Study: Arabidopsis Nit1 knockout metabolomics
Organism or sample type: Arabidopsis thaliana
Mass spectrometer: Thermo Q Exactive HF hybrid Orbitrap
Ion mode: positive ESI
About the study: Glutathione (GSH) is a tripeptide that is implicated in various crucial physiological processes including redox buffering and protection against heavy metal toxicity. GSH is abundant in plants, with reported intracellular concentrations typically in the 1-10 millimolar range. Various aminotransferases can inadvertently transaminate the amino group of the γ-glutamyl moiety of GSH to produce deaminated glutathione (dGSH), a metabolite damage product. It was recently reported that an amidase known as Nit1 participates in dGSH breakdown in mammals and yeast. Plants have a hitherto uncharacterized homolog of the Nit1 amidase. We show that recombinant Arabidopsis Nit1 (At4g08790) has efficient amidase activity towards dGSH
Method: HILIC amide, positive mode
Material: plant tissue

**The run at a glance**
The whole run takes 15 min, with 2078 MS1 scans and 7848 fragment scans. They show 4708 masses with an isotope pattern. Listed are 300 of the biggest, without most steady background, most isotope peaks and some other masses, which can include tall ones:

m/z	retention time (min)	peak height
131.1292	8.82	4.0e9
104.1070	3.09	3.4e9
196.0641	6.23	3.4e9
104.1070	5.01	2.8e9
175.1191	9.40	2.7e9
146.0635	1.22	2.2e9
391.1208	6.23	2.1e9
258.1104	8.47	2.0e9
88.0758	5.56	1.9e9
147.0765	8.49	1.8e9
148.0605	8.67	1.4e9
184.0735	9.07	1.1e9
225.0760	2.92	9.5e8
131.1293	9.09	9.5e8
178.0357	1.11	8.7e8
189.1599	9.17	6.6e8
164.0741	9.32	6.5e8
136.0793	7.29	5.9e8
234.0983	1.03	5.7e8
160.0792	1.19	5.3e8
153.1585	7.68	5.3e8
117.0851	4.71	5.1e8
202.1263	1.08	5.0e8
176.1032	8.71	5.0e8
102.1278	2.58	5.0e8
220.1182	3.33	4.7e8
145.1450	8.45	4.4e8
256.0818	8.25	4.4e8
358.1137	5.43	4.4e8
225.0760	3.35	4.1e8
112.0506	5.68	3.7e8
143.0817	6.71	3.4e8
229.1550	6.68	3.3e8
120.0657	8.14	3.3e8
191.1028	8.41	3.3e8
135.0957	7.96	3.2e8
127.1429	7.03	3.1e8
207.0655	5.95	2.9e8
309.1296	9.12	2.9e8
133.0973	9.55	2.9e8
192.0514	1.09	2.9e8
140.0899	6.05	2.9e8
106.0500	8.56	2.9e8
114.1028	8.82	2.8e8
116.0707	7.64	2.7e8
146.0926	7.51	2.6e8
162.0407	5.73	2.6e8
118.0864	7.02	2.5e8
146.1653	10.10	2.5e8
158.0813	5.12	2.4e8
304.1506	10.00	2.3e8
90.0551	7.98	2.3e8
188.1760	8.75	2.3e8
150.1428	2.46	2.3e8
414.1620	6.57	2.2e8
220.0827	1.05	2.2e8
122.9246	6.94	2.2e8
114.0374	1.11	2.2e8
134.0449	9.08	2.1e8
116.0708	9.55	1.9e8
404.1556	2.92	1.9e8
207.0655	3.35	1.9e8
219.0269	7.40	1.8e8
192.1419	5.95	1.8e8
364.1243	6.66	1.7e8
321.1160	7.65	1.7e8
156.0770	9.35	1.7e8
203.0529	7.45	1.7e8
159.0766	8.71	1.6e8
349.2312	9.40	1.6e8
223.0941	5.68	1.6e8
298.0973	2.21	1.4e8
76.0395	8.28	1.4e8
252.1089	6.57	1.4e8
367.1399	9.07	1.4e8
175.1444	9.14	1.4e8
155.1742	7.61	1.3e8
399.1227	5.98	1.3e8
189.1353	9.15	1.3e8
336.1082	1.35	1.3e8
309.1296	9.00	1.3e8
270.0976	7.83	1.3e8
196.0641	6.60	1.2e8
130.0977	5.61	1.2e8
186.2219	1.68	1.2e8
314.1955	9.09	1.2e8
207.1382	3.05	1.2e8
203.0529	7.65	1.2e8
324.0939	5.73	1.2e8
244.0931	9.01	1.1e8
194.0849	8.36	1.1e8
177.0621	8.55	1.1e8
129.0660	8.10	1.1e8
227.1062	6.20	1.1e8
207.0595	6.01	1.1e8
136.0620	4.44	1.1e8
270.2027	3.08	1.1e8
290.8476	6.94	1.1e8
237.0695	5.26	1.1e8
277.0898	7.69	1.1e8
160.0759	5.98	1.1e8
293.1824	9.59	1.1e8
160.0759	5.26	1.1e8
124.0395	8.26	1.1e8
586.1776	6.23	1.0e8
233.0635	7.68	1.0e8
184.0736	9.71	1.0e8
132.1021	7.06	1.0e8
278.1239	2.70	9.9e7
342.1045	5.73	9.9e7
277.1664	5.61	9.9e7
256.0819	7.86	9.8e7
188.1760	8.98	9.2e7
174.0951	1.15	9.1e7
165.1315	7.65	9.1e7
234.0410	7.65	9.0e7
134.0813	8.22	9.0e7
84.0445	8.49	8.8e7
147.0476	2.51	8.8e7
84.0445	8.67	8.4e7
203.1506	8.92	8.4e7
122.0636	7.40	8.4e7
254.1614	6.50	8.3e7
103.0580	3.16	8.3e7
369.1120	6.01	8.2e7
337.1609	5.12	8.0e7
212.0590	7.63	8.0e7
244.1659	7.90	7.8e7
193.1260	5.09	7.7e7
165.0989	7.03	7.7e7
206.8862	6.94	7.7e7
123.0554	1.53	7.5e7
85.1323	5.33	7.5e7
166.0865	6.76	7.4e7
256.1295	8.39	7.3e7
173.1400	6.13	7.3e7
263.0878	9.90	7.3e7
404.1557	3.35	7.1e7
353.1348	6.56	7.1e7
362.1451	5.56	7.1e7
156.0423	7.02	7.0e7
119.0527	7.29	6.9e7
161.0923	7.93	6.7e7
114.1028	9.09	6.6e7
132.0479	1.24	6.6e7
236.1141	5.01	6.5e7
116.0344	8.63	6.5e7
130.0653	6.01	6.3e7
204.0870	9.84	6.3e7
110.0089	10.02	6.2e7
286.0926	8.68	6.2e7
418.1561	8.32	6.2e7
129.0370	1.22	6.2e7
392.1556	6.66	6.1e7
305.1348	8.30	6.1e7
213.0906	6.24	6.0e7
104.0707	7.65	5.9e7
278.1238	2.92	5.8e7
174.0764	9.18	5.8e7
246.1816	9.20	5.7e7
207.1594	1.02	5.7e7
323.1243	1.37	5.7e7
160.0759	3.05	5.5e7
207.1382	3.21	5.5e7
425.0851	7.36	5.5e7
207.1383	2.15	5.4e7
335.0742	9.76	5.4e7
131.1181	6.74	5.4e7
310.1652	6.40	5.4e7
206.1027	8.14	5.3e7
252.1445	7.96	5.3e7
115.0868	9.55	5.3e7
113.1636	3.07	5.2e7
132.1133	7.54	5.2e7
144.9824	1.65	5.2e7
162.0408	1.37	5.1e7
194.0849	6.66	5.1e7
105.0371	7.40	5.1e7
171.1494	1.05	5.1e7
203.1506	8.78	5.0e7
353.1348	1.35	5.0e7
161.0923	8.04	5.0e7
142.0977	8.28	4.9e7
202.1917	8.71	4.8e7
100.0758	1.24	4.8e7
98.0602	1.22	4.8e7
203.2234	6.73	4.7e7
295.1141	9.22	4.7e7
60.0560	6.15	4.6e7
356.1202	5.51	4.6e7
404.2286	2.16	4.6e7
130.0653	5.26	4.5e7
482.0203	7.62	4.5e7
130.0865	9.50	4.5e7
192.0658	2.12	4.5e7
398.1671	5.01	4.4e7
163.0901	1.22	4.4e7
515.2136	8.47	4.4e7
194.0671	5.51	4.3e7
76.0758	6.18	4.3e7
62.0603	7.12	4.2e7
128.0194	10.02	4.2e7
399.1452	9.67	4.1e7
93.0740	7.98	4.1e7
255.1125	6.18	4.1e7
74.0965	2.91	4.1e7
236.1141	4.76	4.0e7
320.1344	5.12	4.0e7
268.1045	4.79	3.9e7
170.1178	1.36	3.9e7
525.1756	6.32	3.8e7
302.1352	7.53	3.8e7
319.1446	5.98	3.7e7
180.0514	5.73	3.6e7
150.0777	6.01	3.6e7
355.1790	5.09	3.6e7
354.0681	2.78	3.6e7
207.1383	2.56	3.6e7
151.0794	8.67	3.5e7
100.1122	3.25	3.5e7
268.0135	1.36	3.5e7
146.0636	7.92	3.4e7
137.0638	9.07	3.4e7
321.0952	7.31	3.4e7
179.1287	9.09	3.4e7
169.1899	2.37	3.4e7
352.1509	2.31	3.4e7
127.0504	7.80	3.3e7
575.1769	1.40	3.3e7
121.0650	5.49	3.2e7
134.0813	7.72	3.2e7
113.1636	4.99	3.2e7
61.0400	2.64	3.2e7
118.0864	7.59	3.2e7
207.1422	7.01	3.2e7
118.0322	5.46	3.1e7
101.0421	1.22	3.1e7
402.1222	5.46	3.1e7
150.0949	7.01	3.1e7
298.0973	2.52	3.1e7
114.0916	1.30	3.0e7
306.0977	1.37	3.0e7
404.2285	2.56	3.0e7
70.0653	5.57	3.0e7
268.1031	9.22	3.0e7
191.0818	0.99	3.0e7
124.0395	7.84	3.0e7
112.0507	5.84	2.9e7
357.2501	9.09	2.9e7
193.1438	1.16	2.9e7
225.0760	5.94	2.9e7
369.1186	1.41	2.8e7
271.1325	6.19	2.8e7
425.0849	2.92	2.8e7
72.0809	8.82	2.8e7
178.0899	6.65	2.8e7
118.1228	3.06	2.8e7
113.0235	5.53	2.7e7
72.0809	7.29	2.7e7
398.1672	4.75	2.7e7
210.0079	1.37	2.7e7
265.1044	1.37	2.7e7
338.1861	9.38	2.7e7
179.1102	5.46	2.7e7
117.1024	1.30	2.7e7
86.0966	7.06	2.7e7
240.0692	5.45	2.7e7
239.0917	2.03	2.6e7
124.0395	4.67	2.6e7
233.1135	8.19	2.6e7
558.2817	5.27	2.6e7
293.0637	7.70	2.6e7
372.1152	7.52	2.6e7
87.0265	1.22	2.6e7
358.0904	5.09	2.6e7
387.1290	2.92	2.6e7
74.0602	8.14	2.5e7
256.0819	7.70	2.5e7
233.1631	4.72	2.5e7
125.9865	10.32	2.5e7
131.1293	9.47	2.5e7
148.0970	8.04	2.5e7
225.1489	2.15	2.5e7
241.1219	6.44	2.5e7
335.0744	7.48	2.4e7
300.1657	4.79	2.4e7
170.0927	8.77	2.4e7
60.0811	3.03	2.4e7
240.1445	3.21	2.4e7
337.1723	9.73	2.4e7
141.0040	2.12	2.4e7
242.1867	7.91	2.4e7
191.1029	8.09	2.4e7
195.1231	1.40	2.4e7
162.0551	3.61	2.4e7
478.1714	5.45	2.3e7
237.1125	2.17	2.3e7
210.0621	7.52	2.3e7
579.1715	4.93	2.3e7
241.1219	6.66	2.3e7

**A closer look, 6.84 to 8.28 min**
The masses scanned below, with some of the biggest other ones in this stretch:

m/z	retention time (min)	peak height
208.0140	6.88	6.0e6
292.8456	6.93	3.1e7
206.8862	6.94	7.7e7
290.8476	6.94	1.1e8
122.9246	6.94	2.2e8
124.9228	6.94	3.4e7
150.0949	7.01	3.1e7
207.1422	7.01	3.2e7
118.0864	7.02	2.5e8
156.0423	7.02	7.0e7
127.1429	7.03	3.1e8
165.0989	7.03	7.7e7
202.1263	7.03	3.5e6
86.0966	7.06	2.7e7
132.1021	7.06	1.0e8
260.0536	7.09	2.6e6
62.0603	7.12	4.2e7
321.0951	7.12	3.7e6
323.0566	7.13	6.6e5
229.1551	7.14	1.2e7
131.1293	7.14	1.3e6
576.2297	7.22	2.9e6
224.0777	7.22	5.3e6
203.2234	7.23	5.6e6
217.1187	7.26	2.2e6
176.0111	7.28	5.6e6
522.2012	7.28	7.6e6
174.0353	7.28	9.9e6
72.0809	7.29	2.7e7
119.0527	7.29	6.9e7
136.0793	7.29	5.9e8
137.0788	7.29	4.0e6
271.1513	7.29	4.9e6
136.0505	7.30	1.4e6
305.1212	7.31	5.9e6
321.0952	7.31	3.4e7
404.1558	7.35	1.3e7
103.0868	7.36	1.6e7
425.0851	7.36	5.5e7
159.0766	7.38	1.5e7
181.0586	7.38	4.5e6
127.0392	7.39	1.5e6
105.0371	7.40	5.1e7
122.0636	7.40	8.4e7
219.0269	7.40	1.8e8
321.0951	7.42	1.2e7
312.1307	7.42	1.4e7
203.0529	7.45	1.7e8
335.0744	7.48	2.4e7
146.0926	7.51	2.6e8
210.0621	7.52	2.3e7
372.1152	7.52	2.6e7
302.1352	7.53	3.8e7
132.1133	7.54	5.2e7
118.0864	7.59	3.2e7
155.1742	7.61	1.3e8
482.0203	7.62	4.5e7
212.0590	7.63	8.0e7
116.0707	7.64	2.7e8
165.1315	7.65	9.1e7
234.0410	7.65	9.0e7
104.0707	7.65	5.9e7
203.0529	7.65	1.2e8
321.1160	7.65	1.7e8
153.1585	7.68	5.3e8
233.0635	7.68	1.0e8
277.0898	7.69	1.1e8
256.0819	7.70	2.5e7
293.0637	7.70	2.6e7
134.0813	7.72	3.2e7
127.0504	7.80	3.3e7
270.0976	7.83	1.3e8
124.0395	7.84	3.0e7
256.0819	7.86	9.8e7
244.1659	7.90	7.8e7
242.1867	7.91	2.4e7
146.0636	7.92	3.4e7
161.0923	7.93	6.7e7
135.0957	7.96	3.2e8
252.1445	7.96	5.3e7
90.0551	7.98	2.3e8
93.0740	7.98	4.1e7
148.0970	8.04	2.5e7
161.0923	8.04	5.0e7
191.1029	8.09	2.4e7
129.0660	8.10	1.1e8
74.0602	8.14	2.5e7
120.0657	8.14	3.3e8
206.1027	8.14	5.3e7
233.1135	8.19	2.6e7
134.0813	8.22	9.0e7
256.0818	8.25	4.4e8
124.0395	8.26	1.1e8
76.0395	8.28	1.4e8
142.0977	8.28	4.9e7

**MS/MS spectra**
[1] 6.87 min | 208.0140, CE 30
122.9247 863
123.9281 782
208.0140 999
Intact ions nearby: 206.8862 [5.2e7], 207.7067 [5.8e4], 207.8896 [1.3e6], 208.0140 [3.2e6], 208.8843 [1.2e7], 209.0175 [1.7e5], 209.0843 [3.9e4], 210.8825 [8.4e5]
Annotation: Likely inorganic or metal-containing ion.

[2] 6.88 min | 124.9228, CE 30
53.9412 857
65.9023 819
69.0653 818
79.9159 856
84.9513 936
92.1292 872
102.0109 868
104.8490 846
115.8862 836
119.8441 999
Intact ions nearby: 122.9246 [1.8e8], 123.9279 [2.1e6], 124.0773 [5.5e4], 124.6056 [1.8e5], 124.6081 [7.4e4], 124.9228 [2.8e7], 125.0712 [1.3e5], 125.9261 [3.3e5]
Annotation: Likely inorganic or metal-containing ion.

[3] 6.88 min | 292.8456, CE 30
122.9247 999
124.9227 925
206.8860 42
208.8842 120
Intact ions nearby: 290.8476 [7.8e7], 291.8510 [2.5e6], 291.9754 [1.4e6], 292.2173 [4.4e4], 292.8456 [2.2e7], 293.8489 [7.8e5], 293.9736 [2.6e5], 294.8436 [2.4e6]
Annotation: Likely inorganic or metal-containing ion.

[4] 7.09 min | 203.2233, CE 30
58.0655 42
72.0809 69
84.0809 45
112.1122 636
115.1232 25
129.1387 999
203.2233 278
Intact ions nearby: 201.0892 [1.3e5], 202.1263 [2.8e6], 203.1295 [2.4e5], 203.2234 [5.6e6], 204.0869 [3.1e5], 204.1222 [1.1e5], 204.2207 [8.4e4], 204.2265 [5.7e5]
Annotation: C10H27N4+; most likely C10H26N4 as [M+H]+. No structure assigned. Likely class: Organonitrogen compounds.
Peak formulas, by exact mass: 58.0655 = C3H8N+ (loss of C7H19N3); 72.0809 = C4H10N+ (loss of C6H17N3); 84.0809 = C5H10N+; 129.1387 = C7H17N2+ (loss of C3H10N2); 203.2233 = precursor

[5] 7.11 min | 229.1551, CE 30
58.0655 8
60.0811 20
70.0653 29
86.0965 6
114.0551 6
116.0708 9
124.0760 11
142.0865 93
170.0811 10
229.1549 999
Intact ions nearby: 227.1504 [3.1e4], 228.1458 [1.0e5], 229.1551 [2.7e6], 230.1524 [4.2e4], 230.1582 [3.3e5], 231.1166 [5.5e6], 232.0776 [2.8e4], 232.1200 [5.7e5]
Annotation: [M]+ of C11H21N2O3, probably Tmap, CC(C(=O)N1CCCC1C(=O)[O-])[N+](C)(C)C. Likely class: Carboxylic acids and derivatives.
Possible structures for C11H20N2O3 [M]+ (probability): Tmap, CC(C(=O)N1CCCC1C(=O)[O-])[N+](C)(C)C (70%); other (30%)
Peak formulas, by exact mass: 58.0655 = C3H8N+ (loss of C8H13NO3); 60.0811 = C3H10N+ protonated trimethylamine; 70.0653 = C4H8N+ pyrrolinium (proline/pyrrolidine immonium); 86.0965 = C5H12N+ (loss of C6H9NO3); 114.0551 = C5H8NO2+ (loss of C6H13NO); 116.0708 = C5H10NO2+ (loss of C6H11NO); 124.0760 = C7H10NO+ (loss of C4H11NO2); 142.0865 = C7H12NO2+ (loss of C4H9NO); 170.0811 = C8H12NO3+ (loss of C3H9N); 229.1549 = precursor

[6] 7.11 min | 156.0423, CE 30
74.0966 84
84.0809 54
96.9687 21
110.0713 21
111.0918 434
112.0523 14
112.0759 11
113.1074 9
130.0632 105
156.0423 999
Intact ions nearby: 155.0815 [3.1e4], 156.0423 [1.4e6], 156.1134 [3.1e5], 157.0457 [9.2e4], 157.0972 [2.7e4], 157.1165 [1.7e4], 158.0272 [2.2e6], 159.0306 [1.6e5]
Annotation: Not annotated.

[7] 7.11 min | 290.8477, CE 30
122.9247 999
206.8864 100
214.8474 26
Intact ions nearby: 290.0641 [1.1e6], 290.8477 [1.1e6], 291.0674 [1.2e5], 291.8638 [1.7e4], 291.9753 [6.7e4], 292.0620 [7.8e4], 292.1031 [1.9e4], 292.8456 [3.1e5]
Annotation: Likely inorganic or metal-containing ion. This scan alone may not settle the call.

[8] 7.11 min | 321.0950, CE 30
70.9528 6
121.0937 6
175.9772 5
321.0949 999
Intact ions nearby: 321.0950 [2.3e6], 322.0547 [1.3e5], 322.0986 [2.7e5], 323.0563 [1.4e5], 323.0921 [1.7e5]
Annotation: Composition C11H22KO8+; not identified further. Another ion of the same compound would help confirm this.

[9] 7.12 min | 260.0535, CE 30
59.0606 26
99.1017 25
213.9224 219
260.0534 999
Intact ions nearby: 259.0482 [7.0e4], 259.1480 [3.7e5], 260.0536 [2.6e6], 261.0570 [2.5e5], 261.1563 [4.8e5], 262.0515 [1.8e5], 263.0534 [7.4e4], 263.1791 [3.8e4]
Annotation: Composition C11H11NNaO5+; not identified further. Another ion of the same compound would help confirm this.

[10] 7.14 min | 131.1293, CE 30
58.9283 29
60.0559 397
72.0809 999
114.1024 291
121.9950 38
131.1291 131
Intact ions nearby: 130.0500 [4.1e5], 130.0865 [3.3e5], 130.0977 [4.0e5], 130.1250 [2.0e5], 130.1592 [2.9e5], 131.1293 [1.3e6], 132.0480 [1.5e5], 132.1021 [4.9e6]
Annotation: [M+H]+ of C5H14N4; probably Agmatine, N=C(N)NCCCCN or a near isomer. Likely class: Organonitrogen compounds.
Possible structures for C5H14N4 [M+H]+ (probability): Agmatine, N=C(N)NCCCCN (47%); other (53%)
Peak formulas, by exact mass: 72.0809 = C4H10N+ (loss of CH5N3); 114.1024 = C5H12N3+ (loss of NH3); 131.1291 = precursor

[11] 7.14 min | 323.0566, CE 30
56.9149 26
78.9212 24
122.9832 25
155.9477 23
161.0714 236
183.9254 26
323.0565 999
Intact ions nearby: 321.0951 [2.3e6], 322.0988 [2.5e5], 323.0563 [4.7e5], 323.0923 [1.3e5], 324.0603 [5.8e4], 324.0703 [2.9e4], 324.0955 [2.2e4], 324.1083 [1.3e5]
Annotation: Likely inorganic or metal-containing ion.

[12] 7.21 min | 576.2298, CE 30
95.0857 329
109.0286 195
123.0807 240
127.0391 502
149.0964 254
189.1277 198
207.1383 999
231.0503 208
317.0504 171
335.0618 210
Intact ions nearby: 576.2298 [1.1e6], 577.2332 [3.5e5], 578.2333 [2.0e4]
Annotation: C25H38NO14+; most likely C25H34O14 as [M+NH4]+. No structure assigned.
Peak formulas, by exact mass: 95.0857 = C7H11+; 109.0286 = C6H5O2+; 123.0807 = C8H11O+; 127.0391 = C6H7O3+; 149.0964 = C10H13O+; 189.1277 = C13H17O+; 207.1383 = C13H19O2+; 231.0503 = C9H11O7+; 317.0504 = C12H13O10+; 335.0618 = C12H15O11+

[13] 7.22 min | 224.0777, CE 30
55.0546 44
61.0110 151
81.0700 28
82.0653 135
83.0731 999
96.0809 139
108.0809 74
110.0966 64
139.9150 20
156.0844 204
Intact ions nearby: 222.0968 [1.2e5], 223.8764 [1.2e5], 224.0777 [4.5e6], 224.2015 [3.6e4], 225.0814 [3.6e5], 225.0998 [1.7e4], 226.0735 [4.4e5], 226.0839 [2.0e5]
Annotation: Level 4: C8H18NO2S2+.
Peak formulas, by exact mass: 55.0546 = C4H7+ (loss of C4H11NO2S2); 61.0110 = C2H5S+ (loss of C6H13NO2S); 82.0653 = C5H8N+; 96.0809 = C6H10N+; 108.0809 = C7H10N+; 110.0966 = C7H12N+; 156.0844 = C8H14NS+

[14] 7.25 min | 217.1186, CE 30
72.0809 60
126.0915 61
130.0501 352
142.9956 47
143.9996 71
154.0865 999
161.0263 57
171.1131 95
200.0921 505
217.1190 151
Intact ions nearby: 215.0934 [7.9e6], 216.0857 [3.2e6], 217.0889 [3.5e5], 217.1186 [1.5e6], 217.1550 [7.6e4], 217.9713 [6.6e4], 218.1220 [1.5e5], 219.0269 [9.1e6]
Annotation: C9H17N2O4+; most likely C9H16N2O4 as [M+H]+. No structure assigned. Likely class: Carboxylic acids and derivatives.
Possible structures for C9H16N2O4 [M+H]+ (probability): CC(=O)C(C)NC(CCC(N)=O)C(=O)O (in silico) (8%); 5-amino-5-oxo-2-(1-oxobutan-2-ylamino)pentanoic acid, CCC(C=O)NC(CCC(N)=O)C(=O)O (7%); 5-amino-2-morpholin-4-yl-5-oxopentanoic acid, NC(=O)CCC(C(=O)O)N1CCOCC1 (4%); butyrylglutamine, CCCC(=O)NC(CCC(N)=O)C(=O)O (4%); other (77%)
Peak formulas, by exact mass: 72.0809 = C4H10N+ (loss of C5H7NO4); 126.0915 = C7H12NO+ (loss of C2H5NO3); 130.0501 = C5H8NO3+ (loss of C4H9NO); 154.0865 = C8H12NO2+ (loss of CH5NO2); 171.1131 = C8H15N2O2+ (loss of CH2O2); 200.0921 = C9H14NO4+ (loss of NH3); 217.1190 = precursor

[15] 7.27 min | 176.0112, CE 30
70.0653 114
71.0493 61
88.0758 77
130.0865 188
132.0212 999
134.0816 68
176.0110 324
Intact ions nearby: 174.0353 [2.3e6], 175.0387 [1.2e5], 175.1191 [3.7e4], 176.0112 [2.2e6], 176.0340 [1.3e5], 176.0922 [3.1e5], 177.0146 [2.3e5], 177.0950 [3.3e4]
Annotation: C7H7KNO2+; most likely C7H7NO2 as [M+K]+. No structure assigned. Likely class: Pyridines and derivatives. Another ion of the same compound would help confirm this.
Peak formulas, by exact mass: 132.0212 = C6H7KN+ (loss of CO2); 176.0110 = precursor

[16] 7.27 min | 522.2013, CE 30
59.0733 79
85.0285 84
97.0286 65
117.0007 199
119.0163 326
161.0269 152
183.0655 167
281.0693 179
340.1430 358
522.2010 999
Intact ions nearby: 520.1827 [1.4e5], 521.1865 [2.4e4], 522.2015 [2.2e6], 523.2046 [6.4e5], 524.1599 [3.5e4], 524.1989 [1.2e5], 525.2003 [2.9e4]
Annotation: Fragments with one fitting formula: 97.0286 C5H5O2+, 85.0285 C4H5O2+. Candidate ion formulas, none certain: C22H36NO11S+, score 0.47.

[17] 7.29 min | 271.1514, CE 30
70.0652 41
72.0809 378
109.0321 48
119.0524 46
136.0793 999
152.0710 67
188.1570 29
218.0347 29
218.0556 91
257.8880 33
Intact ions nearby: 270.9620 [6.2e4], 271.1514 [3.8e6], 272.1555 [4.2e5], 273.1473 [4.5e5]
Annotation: Ion formula probably C10H27N2O2S2+.
Peak formulas, by exact mass: 70.0652 = C4H8N+; 72.0809 = C4H10N+; 109.0321 = C3H9O2S+ (loss of C7H18N2S); 119.0524 = C5H11OS+; 136.0793 = C5H14NOS+ (loss of C5H13NOS)

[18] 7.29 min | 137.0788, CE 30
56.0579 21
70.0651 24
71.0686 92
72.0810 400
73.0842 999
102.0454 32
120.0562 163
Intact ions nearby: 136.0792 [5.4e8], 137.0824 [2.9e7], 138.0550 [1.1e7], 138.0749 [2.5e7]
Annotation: Fragments with one fitting formula: 72.0810 C4H10N+. The spectrum may be mixed.

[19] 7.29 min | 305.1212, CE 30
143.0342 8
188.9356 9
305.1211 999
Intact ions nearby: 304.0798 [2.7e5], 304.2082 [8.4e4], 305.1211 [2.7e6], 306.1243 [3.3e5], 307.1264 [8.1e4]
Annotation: Composition C11H22NaO8+; not identified further. Another ion of the same compound would help confirm this.

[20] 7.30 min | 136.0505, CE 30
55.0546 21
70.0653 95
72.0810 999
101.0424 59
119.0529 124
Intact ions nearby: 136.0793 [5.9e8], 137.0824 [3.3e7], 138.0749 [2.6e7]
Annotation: Fragments with one fitting formula: 72.0810 C4H10N+, 70.0653 C4H8N+. The spectrum may be mixed.

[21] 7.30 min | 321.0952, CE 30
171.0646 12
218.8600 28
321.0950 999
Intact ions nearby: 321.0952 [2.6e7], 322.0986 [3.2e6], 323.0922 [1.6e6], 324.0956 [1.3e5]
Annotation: Composition C11H22KO8+; not identified further. Another ion of the same compound would help confirm this.

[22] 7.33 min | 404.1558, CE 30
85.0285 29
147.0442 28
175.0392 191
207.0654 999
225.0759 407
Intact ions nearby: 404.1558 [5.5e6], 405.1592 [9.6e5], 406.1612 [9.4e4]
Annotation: Tentatively Sinapic acid O-glucoside, COc1cc(C=CC(=O)O)cc(OC)c1OC1OC(CO)C(O)C(O)C1O or a related isomer (C17H22O10, [M+NH4]+). Likely class: Organooxygen compounds.
Possible structures for C17H22O10 [M+NH4]+ (probability): Sinapic acid O-glucoside, COc1cc(C=CC(=O)O)cc(OC)c1OC1OC(CO)C(O)C(O)C1O (26%); Sinapoylhexoside, COc1cc(C=CC(=O)OC2OC(CO)C(O)C(O)C2O)cc(OC)c1O (26%); other (48%)
Peak formulas, by exact mass: 175.0392 = C10H7O3+; 207.0654 = C11H11O4+ (loss of C6H15NO6); 225.0759 = C11H13O5+ (loss of C6H13NO5)

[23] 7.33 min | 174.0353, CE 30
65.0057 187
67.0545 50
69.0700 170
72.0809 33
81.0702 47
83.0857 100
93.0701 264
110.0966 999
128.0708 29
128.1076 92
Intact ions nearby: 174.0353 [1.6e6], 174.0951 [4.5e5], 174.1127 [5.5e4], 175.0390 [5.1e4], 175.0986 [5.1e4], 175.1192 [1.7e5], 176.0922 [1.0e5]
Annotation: Composition C5H13KNOS+; not identified further. Another ion of the same compound would help confirm this.

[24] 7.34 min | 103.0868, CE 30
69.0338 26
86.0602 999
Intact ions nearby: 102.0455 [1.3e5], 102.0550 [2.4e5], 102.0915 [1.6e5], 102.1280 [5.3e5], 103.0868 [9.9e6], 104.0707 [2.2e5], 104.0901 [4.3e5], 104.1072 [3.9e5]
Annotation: [M+H]+ of C4H10N2O, probably Gabamide, NCCCC(N)=O. Likely class: Carboxylic acids and derivatives.
Possible structures for C4H10N2O [M+H]+ (probability): Gabamide, NCCCC(N)=O (79%); other (21%)
Peak formulas, by exact mass: 86.0602 = C4H8NO+ (loss of NH3)

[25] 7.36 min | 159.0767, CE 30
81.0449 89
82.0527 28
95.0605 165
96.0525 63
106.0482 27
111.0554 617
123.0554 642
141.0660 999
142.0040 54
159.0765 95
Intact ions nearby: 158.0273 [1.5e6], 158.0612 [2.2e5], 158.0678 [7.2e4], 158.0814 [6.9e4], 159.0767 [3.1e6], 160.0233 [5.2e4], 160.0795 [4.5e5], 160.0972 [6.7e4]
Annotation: [M+H]+ of C6H10N2O3, probably 1-(1H-imidazol-4-yl)propane-1,2,3-triol, OCC(O)C(O)c1c[nH]cn1. Likely class: Azoles.
Possible structures for C6H10N2O3 [M+H]+ (probability): 1-(1H-imidazol-4-yl)propane-1,2,3-triol, OCC(O)C(O)c1c[nH]cn1 (75%); other (25%)
Peak formulas, by exact mass: 81.0449 = C4H5N2+ (loss of C2H6O3); 95.0605 = C5H7N2+ (loss of CH2O2 + H2O); 111.0554 = C5H7N2O+ (loss of CH4O2); 123.0554 = C6H7N2O+ (loss of 2 H2O); 141.0660 = C6H9N2O2+ (loss of H2O); 159.0765 = precursor

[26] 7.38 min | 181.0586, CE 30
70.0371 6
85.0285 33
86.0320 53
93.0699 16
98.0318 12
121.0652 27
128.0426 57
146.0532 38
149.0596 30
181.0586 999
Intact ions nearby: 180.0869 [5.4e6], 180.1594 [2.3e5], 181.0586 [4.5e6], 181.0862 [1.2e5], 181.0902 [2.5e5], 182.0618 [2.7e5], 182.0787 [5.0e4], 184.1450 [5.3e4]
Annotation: Appears at about the same time as scan 25, and the two masses fit one molecule, C6H10N2O3, as [M+H]+ there and [M+Na]+ here. The ion is then C6H10N2NaO3+.

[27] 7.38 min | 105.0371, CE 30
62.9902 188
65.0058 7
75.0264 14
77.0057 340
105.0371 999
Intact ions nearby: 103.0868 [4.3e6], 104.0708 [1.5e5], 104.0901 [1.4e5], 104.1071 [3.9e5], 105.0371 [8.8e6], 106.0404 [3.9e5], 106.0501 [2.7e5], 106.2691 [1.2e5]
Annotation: C4H9OS+; most likely C4H8OS as [M+H]+. No structure assigned.
Possible structures for C4H8OS [M+H]+ (probability): tetrahydrothiophene 1-oxide, O=S1CCCC1 (38%); other (62%)
Peak formulas, by exact mass: 62.9902 = CH3OS+ (loss of C3H6); 75.0264 = C3H7S+ (loss of CH2O); 77.0057 = C2H5OS+ (loss of C2H4); 105.0371 = precursor

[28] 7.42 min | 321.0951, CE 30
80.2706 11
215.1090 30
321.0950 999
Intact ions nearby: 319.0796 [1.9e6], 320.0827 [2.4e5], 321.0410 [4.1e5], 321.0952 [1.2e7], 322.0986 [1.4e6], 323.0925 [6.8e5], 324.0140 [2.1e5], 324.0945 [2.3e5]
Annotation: Ion formula probably C11H22KO8+. Another ion of the same compound would help confirm this.

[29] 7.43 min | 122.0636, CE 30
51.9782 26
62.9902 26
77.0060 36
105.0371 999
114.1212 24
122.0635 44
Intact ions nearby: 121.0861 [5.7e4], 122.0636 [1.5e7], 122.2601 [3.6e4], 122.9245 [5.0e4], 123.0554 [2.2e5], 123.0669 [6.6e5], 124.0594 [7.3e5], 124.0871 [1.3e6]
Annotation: Elutes with scan 27, and the two masses fit one molecule, C4H8OS, as [M+H]+ there and [M+NH4]+ here. The ion is then C4H12NOS+.
Peak formulas, by exact mass: 105.0371 = C4H9OS+ (loss of NH3); 122.0635 = precursor

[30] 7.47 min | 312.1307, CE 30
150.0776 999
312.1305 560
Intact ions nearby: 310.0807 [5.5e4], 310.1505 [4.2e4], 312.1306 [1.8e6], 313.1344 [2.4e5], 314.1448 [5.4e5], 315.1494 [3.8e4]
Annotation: C12H18N5O5+; most likely C12H17N5O5 as [M+H]+. No structure assigned.
Possible structures for C12H17N5O5 [M+H]+ (probability): CNc1ncnc2c1ncn2C1OC(CO)C(O)C(O)C1O (15%); other (85%)
Peak formulas, by exact mass: 150.0776 = C6H8N5+ (loss of C6H10O5); 312.1305 = precursor

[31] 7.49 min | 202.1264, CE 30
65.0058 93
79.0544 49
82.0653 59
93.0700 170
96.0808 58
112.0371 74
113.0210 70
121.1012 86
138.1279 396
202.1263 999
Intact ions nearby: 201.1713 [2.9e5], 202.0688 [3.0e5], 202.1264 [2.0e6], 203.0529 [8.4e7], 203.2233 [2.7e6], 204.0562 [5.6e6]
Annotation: Tentative: 9-methanesulfinylnonanenitrile (C10H19NOS, [M+H]+), C(CCCCCC#N)CCS(C)=O, or a close isomer. Class: Sulfoxides.
Peak formulas, by exact mass: 79.0544 = C6H7+; 82.0653 = C5H8N+ (loss of C5H12OS); 93.0700 = C7H9+; 96.0808 = C6H10N+ (loss of C4H10OS); 121.1012 = C9H13+; 138.1279 = C9H16N+ (loss of CH4OS); 202.1263 = precursor

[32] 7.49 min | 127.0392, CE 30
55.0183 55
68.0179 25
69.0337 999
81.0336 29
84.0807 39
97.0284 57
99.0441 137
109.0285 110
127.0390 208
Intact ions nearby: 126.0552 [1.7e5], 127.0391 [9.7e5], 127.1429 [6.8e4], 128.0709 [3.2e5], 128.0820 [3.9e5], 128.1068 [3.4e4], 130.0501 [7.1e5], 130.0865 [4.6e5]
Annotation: Composition C6H7O3+; not identified further.
Peak formulas, by exact mass: 55.0183 = C3H3O+ (loss of C3H4O2); 69.0337 = C4H5O+ (loss of C2H2O2); 97.0284 = C5H5O2+ (loss of CH2O); 99.0441 = C5H7O2+ (loss of CO); 109.0285 = C6H5O2+ (loss of H2O); 127.0390 = precursor

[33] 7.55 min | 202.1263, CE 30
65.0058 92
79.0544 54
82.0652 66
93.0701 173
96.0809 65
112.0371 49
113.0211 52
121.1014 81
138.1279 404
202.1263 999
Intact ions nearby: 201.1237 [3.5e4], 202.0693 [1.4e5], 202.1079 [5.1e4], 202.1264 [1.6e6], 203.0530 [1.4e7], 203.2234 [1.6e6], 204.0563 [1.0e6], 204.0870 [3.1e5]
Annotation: Level 3: C10H19NOS | [M+H]+ | 9-methanesulfinylnonanenitrile or isomer | CS(=O)CCCCCCCCC#N. Belongs to Organosulfur compounds / Sulfoxides.
Peak formulas, by exact mass: 79.0544 = C6H7+; 82.0652 = C5H8N+ (loss of C5H12OS); 93.0701 = C7H9+; 96.0809 = C6H10N+ (loss of C4H10OS); 121.1014 = C9H13+; 138.1279 = C9H16N+ (loss of CH4OS); 202.1263 = precursor

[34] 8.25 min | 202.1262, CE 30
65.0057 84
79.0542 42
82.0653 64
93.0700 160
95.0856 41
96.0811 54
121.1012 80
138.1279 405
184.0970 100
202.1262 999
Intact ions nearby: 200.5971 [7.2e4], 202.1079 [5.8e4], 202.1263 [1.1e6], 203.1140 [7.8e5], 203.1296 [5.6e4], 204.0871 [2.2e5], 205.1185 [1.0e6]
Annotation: [M+H]+ of C10H19NOS, probably 9-methanesulfinylnonanenitrile, C[S+]([O-])CCCCCCCCC#N. Likely class: Sulfoxides.
Possible structures for C10H19NOS [M+H]+ (probability): 9-methanesulfinylnonanenitrile, C[S+]([O-])CCCCCCCCC#N (76%); other (24%)
Peak formulas, by exact mass: 65.0057 = CH5OS+ (loss of C9H15N); 79.0542 = C6H7+; 82.0653 = C5H8N+ (piece *CCCCC#N); 93.0700 = C7H9+; 95.0856 = C7H11+ (loss of C3H9NOS); 96.0811 = C6H10N+ (piece *CCCCCC#N); 121.1012 = C9H13+; 138.1279 = C9H16N+ (piece *CCCCCCCCC#N); 202.1262 = precursor

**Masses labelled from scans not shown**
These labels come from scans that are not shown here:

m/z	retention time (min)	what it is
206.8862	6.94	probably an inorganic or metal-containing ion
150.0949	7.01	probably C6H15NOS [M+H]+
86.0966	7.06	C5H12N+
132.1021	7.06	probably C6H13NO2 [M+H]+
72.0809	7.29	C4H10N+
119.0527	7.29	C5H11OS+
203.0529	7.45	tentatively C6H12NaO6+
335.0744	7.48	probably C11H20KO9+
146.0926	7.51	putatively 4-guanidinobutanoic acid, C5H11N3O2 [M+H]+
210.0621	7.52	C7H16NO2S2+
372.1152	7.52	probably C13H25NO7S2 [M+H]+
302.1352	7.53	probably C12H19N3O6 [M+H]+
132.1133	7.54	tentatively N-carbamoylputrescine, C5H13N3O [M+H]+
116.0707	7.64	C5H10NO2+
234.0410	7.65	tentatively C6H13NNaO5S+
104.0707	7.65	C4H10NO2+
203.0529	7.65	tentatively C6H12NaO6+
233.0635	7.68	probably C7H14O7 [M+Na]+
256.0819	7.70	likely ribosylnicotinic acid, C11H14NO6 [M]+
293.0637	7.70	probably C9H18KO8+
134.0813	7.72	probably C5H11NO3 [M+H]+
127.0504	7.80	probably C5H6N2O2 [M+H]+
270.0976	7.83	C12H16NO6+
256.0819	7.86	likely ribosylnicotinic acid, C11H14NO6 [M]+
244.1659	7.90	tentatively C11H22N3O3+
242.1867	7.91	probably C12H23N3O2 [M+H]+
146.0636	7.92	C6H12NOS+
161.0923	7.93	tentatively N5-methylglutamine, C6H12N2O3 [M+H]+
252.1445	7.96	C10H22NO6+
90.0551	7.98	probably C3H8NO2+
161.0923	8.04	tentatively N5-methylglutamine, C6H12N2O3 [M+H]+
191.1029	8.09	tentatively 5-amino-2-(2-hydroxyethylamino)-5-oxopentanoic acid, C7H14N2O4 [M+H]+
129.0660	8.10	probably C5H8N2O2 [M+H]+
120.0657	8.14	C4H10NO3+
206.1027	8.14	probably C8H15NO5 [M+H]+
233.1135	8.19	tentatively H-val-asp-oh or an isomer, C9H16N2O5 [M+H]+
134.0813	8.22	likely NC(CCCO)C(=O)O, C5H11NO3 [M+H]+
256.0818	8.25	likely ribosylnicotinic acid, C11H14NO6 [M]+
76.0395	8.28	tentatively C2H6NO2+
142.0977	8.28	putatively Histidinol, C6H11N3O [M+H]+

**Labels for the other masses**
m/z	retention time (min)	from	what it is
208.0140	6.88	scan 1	probably an inorganic or metal-containing ion
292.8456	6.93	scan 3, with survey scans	probably an isotope peak of 290.8476
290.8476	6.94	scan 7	probably an inorganic or metal-containing ion
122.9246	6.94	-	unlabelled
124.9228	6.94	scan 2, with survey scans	probably an isotope peak of 122.9246
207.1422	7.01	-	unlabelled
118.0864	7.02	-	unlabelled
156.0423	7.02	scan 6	unlabelled
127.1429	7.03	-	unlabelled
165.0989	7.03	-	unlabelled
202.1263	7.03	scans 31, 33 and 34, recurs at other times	likely 9-methanesulfinylnonanenitrile, C10H19NOS [M+H]+ (perhaps background, or a peak's tail)
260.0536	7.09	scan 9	probably C11H11NNaO5+
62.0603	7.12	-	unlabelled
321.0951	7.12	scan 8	probably C11H22KO8+
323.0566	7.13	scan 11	probably an inorganic or metal-containing ion
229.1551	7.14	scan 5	likely Tmap, C11H21N2O3 [M]+
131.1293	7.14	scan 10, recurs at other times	likely Agmatine or an isomer, C5H14N4 [M+H]+ (perhaps background, or a peak's tail)
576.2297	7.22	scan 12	probably C25H34O14 [M+NH4]+
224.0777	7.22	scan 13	C8H18NO2S2+
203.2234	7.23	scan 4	probably C10H26N4 [M+H]+
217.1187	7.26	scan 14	probably C9H16N2O4 [M+H]+
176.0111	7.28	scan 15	probably C7H7NO2 [M+K]+
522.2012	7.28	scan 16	unlabelled
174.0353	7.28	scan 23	probably C5H13KNOS+, which with 136.0793 and 271.1513 fits [M+K]+ of C5H13NOS
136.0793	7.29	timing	probably [M+H]+ of the molecule that gives 174.0353 (C5H13NOS)
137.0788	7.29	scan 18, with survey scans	probably an isotope peak of 136.0793
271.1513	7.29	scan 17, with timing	probably [2M+H]+ of the molecule that gives 174.0353 (C5H13NOS)
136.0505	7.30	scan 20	unlabelled
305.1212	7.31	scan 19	probably C11H22NaO8+
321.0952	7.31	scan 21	probably C11H22KO8+
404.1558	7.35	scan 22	tentatively Sinapic acid O-glucoside or an isomer, C17H22O10 [M+NH4]+
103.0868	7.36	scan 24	likely Gabamide, C4H10N2O [M+H]+
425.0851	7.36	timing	probably [M+K]+ of the molecule that gives 404.1558 (tentatively Sinapic acid O-glucoside or an isomer)
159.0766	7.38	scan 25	likely 1-(1H-imidazol-4-yl)propane-1,2,3-triol, C6H10N2O3 [M+H]+
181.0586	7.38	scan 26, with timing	probably [M+Na]+ of the molecule that gives 159.0766 (likely 1-(1H-imidazol-4-yl)propane-1,2,3-triol)
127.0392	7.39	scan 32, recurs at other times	C6H7O3+ (perhaps background, or a peak's tail)
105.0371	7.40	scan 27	probably C4H8OS [M+H]+
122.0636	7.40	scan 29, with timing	probably [M+NH4]+ of the molecule that gives 105.0371 (C4H8OS)
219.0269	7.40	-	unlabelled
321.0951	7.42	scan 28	tentatively C11H22KO8+
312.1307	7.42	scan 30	probably C12H17N5O5 [M+H]+
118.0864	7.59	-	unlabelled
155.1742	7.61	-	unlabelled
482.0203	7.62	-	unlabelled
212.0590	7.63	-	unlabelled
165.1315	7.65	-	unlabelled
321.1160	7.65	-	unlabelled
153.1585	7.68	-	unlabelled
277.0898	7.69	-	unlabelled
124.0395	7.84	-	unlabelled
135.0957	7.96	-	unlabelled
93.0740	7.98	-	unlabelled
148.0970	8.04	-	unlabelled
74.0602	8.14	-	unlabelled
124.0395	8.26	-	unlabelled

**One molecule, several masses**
- At 7.28 min, 3 masses probably come from one molecule, C5H13NOS: 174.0353 [M+K]+, 136.0793 [M+H]+ and 271.1513 [2M+H]+.
- At 7.35 min, 2 masses probably come from one molecule, tentatively Sinapic acid O-glucoside or an isomer (C17H22O10): 404.1558 [M+NH4]+ and 425.0851 [M+K]+.
- At 7.38 min, 2 masses probably come from one molecule, likely 1-(1H-imidazol-4-yl)propane-1,2,3-triol (C6H10N2O3): 159.0766 [M+H]+ and 181.0586 [M+Na]+.
- At 7.40 min, 2 masses probably come from one molecule, C4H8OS: 105.0371 [M+H]+ and 122.0636 [M+NH4]+.